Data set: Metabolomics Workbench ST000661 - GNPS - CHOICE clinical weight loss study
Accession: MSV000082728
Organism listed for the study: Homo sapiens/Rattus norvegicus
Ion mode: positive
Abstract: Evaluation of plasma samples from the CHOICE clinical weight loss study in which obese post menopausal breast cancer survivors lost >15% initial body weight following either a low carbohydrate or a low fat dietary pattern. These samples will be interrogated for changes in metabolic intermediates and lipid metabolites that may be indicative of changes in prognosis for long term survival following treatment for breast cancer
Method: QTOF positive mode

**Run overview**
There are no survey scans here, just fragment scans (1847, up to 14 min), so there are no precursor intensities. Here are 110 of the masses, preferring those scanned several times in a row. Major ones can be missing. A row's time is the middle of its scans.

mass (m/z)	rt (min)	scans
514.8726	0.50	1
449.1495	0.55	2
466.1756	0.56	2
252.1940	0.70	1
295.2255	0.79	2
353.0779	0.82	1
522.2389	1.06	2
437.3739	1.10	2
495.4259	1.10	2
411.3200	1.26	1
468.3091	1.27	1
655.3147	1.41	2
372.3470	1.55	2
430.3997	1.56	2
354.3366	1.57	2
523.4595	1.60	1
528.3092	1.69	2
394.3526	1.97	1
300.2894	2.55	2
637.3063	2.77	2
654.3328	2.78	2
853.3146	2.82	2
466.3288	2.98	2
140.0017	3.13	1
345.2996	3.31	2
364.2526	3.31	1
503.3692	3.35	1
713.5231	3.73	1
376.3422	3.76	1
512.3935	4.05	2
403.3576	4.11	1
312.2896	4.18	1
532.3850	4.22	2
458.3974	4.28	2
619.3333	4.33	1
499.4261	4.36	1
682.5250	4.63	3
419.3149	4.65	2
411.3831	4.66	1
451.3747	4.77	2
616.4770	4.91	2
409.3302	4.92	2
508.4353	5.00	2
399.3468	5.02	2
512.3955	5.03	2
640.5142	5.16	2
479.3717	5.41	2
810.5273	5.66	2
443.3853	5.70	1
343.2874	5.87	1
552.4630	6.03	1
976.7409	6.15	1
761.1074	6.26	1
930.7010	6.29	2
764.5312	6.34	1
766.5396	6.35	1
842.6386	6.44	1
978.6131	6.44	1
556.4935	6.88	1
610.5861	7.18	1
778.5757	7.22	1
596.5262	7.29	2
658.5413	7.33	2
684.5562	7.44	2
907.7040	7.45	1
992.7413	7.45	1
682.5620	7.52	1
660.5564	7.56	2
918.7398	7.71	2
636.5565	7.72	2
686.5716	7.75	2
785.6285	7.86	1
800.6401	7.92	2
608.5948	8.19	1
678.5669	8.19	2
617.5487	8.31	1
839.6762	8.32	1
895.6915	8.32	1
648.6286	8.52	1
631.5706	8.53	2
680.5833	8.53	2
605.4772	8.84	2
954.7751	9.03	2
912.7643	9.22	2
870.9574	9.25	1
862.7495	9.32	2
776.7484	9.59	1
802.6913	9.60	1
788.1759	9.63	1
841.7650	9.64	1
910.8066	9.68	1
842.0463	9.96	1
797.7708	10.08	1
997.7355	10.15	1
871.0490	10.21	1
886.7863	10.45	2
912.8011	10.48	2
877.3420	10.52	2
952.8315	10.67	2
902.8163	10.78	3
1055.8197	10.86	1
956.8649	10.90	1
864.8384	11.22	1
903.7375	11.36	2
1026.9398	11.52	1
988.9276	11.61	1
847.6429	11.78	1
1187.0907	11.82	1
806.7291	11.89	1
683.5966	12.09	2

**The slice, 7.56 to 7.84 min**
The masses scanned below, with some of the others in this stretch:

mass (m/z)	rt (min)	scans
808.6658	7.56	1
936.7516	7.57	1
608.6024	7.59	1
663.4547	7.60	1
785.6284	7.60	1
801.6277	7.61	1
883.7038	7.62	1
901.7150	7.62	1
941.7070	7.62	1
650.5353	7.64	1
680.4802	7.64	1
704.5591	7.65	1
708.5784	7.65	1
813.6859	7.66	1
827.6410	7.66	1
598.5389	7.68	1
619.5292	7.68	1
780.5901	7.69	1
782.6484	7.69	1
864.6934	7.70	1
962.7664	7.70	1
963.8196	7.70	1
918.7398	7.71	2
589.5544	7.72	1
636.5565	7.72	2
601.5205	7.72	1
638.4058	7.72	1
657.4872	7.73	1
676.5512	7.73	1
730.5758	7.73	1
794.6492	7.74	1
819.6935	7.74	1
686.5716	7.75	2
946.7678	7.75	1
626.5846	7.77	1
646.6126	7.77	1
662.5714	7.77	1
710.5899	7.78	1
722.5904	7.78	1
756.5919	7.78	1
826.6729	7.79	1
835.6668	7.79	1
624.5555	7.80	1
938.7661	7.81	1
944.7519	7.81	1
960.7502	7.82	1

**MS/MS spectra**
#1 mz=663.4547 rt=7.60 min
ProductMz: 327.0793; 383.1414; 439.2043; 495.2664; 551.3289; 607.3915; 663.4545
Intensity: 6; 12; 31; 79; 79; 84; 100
[M+H]+ of Tris(2,4-di-tert-butylphenyl)phosphate (C42H63O4P); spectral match. c1(OP(=O)(Oc2ccc(C(C)(C)C)cc2C(C)(C)C)Oc2ccc(C(C)(C)C)cc2C(C)(C)C)ccc(C(C)(C)C)cc1C(C)(C)C Regioisomers cannot be ruled out by MS2.
Annotated peaks:
  383.1414: C22H24O4P+
  439.2043: C26H32O4P+
  495.2664: C30H40O4P+
  551.3289: C34H48O4P+
  607.3915: C38H56O4P+ (C4H8 lost)
  663.4545: C42H64O4P+ (precursor)

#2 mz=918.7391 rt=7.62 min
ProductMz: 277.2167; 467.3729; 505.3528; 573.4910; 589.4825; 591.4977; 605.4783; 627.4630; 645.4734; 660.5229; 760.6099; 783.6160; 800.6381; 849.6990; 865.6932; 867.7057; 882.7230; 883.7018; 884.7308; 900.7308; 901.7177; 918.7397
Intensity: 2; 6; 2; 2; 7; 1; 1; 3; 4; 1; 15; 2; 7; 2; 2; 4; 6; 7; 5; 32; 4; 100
Neutral losses: NH3 to 901.7177, H2O to 900.7308, H2O + NH3 to 883.7018, 2 H2O to 882.7230.

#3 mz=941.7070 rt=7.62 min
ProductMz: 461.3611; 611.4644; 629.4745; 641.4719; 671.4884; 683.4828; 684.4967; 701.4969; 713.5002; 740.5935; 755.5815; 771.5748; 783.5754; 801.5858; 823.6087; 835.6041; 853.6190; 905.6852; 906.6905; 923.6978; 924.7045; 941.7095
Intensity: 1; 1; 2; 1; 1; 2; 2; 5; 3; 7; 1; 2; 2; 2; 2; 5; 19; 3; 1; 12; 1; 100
Neutral losses: H2O to 923.6978, 2 H2O to 905.6852.

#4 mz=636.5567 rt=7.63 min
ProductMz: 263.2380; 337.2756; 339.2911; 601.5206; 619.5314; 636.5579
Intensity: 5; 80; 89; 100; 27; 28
The fragments point to diacylglycerol: DG 18:1_18:2, C39H70O5, [M+NH4]+. Double-bond positions are not determined.
Annotated peaks:
  263.2380: C18H31O+
  337.2756: C21H37O3+
  339.2911: C21H39O3+
  601.5206: C39H69O4+ (H2O + NH3 lost)
  619.5314: C39H71O5+ (NH3 lost)
  636.5579: C39H74NO5+ (precursor)

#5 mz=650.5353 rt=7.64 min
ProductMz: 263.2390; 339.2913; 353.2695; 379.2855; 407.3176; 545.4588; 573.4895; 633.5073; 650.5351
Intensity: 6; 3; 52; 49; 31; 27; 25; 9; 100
Level 3: TG 36:3 | C39H68O6 | [M+NH4]+.
Annotated peaks:
  263.2390: C18H31O+
  339.2913: C21H39O3+
  353.2695: C21H37O4+
  379.2855: C23H39O4+
  407.3176: C25H43O4+
  545.4588: C35H61O4+
  573.4895: C37H65O4+ (C2H7NO2 lost)
  633.5073: C39H69O6+ (NH3 lost)
  650.5351: C39H72NO6+ (precursor)

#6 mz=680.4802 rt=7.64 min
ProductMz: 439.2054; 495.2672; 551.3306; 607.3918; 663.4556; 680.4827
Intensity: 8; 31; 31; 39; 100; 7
Appears at about the same time as scan 1, and the two masses fit one molecule, C42H63O4P, as [M+H]+ there and [M+NH4]+ here. [M+NH4]+ of C42H63O4P, probably Tris(2,4-di-tert-butylphenyl)phosphate, CC(C)(C)c1ccc(OP(=O)(Oc2ccc(C(C)(C)C)cc2C(C)(C)C)Oc2ccc(C(C)(C)C)cc2C(C)(C)C)c(C(C)(C)C)c1. (p = 0.73). Likely class: Organic phosphoric acids and derivatives.
Annotated peaks:
  439.2054: C26H32O4P+
  495.2672: C30H40O4P+
  551.3306: C34H48O4P+
  607.3918: C38H56O4P+ (C4H11N lost)
  663.4556: C42H64O4P+ (NH3 lost)
  680.4827: C42H67NO4P+ (precursor)
Possible structures for C42H63O4P [M+NH4]+ (probability):
  Tris(2,4-di-tert-butylphenyl)phosphate, CC(C)(C)c1ccc(OP(=O)(Oc2ccc(C(C)(C)C)cc2C(C)(C)C)Oc2ccc(C(C)(C)C)cc2C(C)(C)C)c(C(C)(C)C)c1, p=0.73
  tris(3,5-ditert-butylphenyl) phosphate, CC(C)(C)c1cc(OP(=O)(Oc2cc(C(C)(C)C)cc(C(C)(C)C)c2)Oc2cc(C(C)(C)C)cc(C(C)(C)C)c2)cc(C(C)(C)C)c1, p=0.04
  something else, p=0.23

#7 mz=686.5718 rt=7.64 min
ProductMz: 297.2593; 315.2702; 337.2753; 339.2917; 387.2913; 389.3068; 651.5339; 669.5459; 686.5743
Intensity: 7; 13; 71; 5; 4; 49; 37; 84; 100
diacylglycerol; DG 18:2_22:4; C43H72O5; [M+NH4]+. Double-bond positions are not determined.
Annotated peaks:
  297.2593: C22H33+
  315.2702: C22H35O+
  337.2753: C21H37O3+
  339.2917: C21H39O3+
  387.2913: C25H39O3+
  389.3068: C25H41O3+
  651.5339: C43H71O4+ (H2O + NH3 lost)
  669.5459: C43H73O5+ (NH3 lost)
  686.5743: C43H76NO5+ (precursor)

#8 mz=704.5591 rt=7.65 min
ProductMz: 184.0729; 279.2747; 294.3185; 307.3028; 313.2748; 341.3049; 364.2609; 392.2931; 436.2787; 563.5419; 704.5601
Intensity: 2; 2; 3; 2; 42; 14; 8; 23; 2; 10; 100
Ion formula C39H79NO7P+; adduct and structure open. (p = 1.00).
Annotated peaks:
  184.0729: C5H15NO4P+
  313.2748: C19H37O3+
  341.3049: C21H41O3+
  364.2609: C18H39NO4P+
  392.2931: C20H43NO4P+
  563.5419: C37H71O3+
  704.5601: C39H79NO7P+ (precursor)

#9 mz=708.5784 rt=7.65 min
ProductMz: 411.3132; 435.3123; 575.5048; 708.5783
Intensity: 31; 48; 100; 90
Likely formula C42H74O7 ([M+NH4]+, ion C42H78NO7+). (p = 0.96).
Annotated peaks:
  411.3132: C24H43O5+
  435.3123: C26H43O5+
  575.5048: C37H67O4+
  708.5783: C42H78NO7+ (precursor)

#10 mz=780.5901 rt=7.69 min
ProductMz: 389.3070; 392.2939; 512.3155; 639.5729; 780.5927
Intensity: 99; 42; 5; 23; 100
A weak lead: PE O-40:5, C45H82NO7P, [M+H]+. (p = 0.52).
Annotated peaks:
  389.3070: C25H41O3+
  512.3155: C27H47NO6P+
  639.5729: C43H75O3+
  780.5927: C45H83NO7P+ (precursor)

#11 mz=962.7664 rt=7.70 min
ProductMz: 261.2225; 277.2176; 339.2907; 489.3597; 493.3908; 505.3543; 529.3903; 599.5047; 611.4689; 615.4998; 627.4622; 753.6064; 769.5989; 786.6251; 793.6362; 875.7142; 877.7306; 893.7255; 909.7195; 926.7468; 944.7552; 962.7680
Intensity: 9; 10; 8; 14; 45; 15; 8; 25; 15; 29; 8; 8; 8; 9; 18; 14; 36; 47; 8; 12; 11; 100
Neutral losses: H2O to 944.7552, 2 H2O to 926.7468.

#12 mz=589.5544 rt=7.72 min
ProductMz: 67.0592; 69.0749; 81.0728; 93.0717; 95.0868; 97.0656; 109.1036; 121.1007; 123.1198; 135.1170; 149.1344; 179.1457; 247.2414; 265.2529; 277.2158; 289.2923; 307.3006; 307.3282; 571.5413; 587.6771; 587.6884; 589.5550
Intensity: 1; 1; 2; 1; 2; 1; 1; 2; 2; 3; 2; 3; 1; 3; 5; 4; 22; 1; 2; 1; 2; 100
Formula candidates: C39H73O3+, score 0.92. Top candidate: [M+H]+ of C39H72O3. If C39H73O3+: assigned ions: 307.3006 C21H39O+, 277.2158 C18H29O2+, 265.2529 C18H33O+, 247.2414 C18H31+, 135.1170 C10H15+, 121.1007 C9H13+, 97.0656 C6H9O+, 95.0868 C7H11+.

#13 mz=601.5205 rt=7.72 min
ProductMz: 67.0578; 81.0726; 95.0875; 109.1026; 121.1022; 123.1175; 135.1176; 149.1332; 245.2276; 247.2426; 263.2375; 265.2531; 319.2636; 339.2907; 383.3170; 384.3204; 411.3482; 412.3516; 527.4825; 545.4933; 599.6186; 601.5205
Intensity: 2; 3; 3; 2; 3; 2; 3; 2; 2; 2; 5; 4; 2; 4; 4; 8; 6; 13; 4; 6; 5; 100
Best ion formula, uncertain: C39H69O4+. This ion alone may not settle the call. (p = 0.65).
Annotated peaks:
  121.1022: C9H13+
  123.1175: C9H15+
  135.1176: C10H15+
  149.1332: C11H17+
  245.2276: C18H29+
  247.2426: C18H31+
  263.2375: C18H31O+
  265.2531: C18H33O+
  319.2636: C21H35O2+
  339.2907: C21H39O3+
  383.3170: C23H43O4+
  411.3482: C25H47O4+
  527.4825: C36H63O2+ (C3H6O2 lost)
  545.4933: C36H65O3+ (C3H4O lost)
  601.5205: C39H69O4+ (precursor)

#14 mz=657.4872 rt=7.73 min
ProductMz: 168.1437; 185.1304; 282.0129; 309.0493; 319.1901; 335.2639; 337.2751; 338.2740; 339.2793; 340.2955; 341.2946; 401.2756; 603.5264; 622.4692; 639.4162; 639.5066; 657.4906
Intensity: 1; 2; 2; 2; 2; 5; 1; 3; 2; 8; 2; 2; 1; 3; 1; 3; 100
Comes out with scan 4, and the two masses fit one molecule, C39H70O5, as [M+NH4]+ there and [M+K]+ here. So this ion is probably C39H70KO5+.

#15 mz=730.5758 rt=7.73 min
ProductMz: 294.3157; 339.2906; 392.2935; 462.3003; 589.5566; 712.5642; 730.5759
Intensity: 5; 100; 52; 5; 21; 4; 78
A weak lead: PE O-36:2, C41H80NO7P, [M+H]+. (p = 0.55).
Annotated peaks:
  294.3157: C20H40N+
  339.2906: C21H39O3+
  462.3003: C23H45NO6P+
  589.5566: C39H73O3+
  712.5642: C41H79NO6P+ (H2O lost)
  730.5759: C41H81NO7P+ (precursor)

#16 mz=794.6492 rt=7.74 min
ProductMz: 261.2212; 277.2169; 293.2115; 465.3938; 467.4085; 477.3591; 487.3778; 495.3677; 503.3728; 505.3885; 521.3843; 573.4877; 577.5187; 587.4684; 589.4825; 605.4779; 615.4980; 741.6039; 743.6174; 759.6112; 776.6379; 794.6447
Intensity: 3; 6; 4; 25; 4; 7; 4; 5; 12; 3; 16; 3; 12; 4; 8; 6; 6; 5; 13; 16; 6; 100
Neutral losses: H2O to 776.6379, H2O + NH3 to 759.6112.

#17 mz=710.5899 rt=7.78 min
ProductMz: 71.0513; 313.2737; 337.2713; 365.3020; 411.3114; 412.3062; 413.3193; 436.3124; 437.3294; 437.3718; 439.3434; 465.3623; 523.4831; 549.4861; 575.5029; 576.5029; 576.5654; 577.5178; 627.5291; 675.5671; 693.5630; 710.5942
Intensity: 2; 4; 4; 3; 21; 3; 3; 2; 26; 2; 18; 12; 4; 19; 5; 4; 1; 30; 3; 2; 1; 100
Best ion formula, uncertain: C42H80NO7+.
Annotated peaks:
  313.2737: C19H37O3+
  411.3114: C24H43O5+
  412.3062: C23H42NO5+
  437.3294: C26H45O5+
  439.3434: C26H47O5+
  549.4861: C35H65O4+
  575.5029: C37H67O4+
  576.5029: C36H66NO4+
  577.5178: C37H69O4+
  710.5942: C42H80NO7+ (precursor)

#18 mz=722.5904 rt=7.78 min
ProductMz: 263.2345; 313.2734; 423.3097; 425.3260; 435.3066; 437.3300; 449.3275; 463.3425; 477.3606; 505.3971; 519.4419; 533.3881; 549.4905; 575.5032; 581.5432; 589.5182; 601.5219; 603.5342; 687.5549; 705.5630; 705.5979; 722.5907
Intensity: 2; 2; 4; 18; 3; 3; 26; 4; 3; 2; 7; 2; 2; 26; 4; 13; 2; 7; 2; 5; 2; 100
Best ion formula, uncertain: C43H80NO7+.
Annotated peaks:
  313.2734: C19H37O3+
  423.3097: C25H43O5+
  425.3260: C25H45O5+
  437.3300: C26H45O5+
  449.3275: C27H45O5+
  463.3425: C28H47O5+
  477.3606: C29H49O5+
  519.4419: C33H59O4+
  549.4905: C35H65O4+
  575.5032: C37H67O4+
  589.5182: C38H69O4+
  601.5219: C39H69O4+
  603.5342: C39H71O4+
  687.5549: C43H75O6+ (H2O + NH3 lost)
  722.5907: C43H80NO7+ (precursor)

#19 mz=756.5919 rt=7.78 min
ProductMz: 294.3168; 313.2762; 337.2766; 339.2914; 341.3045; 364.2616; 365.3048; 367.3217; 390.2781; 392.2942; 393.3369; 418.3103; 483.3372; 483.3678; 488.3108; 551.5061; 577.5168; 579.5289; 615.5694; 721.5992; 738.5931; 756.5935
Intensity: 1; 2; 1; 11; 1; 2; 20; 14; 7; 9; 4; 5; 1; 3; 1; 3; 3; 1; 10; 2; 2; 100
[M+H]+ of PE O-38:3, C43H82NO7P. (p = 0.94).
Annotated peaks:
  294.3168: C20H40N+
  313.2762: C19H37O3+
  337.2766: C21H37O3+
  339.2914: C21H39O3+
  341.3045: C21H41O3+
  364.2616: C18H39NO4P+
  365.3048: C23H41O3+
  367.3217: C23H43O3+
  393.3369: C25H45O3+
  418.3103: C22H45NO4P+
  551.5061: C35H67O4+
  577.5168: C37H69O4+
  615.5694: C41H75O3+
  756.5935: C43H83NO7P+ (precursor)

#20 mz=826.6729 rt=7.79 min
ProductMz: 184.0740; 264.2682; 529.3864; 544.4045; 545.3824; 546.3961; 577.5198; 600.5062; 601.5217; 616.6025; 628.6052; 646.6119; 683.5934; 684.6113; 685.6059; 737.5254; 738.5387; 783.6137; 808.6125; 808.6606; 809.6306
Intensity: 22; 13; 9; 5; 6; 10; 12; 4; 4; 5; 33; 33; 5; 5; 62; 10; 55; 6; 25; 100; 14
Ion formula C48H92NO9+; adduct and structure open. A better scan would help confirm this.

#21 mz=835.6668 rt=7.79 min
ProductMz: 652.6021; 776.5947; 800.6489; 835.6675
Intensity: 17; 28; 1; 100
Likely formula C47H93N2O6P ([M+Na]+, ion C47H93N2NaO6P+). (p = 0.74).
Annotated peaks:
  776.5947: C44H84NNaO6P+ (C3H9N lost)
  835.6675: C47H93N2NaO6P+ (precursor)

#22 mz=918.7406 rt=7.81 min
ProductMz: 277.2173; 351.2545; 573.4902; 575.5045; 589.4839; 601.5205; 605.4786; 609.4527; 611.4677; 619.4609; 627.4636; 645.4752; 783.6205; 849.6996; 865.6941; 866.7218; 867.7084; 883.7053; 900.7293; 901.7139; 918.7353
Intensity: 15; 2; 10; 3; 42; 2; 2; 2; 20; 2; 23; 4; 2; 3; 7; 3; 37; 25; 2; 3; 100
Best ion formula, uncertain: C55H100NO9+.
Annotated peaks:
  277.2173: C18H29O2+
  351.2545: C21H35O4+
  573.4902: C37H65O4+
  575.5045: C37H67O4+
  589.4839: C37H65O5+
  601.5205: C39H69O4+
  605.4786: C37H65O6+
  619.4609: C37H63O7+
  645.4752: C39H65O7+
  865.6941: C55H93O7+ (2 H2O + NH3 lost)
  883.7053: C55H95O8+ (H2O + NH3 lost)
  900.7293: C55H98NO8+ (H2O lost)
  901.7139: C55H97O9+ (NH3 lost)
  918.7353: C55H100NO9+ (precursor)

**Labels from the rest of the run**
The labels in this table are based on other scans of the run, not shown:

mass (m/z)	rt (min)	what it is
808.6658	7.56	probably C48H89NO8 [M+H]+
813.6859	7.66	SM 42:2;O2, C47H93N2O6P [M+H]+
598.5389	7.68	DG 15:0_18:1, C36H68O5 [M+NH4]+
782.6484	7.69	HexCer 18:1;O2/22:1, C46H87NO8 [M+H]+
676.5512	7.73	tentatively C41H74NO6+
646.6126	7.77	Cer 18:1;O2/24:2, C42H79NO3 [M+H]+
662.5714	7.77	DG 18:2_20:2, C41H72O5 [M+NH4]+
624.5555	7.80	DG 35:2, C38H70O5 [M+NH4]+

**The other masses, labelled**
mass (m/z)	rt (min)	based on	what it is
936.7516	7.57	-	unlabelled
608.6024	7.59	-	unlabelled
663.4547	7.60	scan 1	putatively Tris(2,4-di-tert-butylphenyl)phosphate, C42H63O4P [M+H]+, usually a lab contaminant
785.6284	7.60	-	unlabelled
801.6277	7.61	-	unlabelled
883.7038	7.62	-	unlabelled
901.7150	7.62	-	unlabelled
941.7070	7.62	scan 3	unlabelled
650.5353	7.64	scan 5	TG 36:3, C39H68O6 [M+NH4]+
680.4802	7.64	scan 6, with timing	probably [M+NH4]+ of the molecule that gives 663.4547 (putatively Tris(2,4-di-tert-butylphenyl)phosphate), usually a lab contaminant
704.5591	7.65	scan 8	C39H79NO7P+
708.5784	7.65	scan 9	probably C42H74O7 [M+NH4]+
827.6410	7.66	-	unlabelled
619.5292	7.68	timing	probably [M+H]+ of the molecule that gives 636.5565 (DG 18:1_18:2)
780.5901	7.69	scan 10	tentatively PE O-40:5, C45H82NO7P [M+H]+
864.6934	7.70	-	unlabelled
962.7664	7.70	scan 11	unlabelled
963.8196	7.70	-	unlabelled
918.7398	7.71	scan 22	tentatively C55H100NO9+
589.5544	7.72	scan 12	unlabelled
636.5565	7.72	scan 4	DG 18:1_18:2, C39H70O5 [M+NH4]+
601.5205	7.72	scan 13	tentatively C39H69O4+
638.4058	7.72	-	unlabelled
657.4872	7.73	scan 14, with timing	probably [M+K]+ of the molecule that gives 636.5565 (DG 18:1_18:2)
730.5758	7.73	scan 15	tentatively PE O-36:2, C41H80NO7P [M+H]+
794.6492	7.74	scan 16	unlabelled
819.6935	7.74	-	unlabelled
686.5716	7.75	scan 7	DG 18:2_22:4, C43H72O5 [M+NH4]+
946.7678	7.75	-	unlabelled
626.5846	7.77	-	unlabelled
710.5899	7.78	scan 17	tentatively C42H80NO7+
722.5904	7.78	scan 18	tentatively C43H80NO7+
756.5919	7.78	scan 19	PE O-38:3, C43H82NO7P [M+H]+
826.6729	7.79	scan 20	probably C48H92NO9+
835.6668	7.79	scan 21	probably C47H93N2O6P [M+Na]+
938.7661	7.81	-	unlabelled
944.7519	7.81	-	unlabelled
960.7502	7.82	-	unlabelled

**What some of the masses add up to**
- At 7.60 min, 2 masses probably come from one molecule, putatively Tris(2,4-di-tert-butylphenyl)phosphate (C42H63O4P), usually a lab contaminant: 663.4547 [M+H]+ and 680.4802 [M+NH4]+.
- At 7.72 min, 3 masses probably come from one molecule, DG 18:1_18:2 (C39H70O5): 636.5565 [M+NH4]+, 619.5292 [M+H]+ and 657.4872 [M+K]+.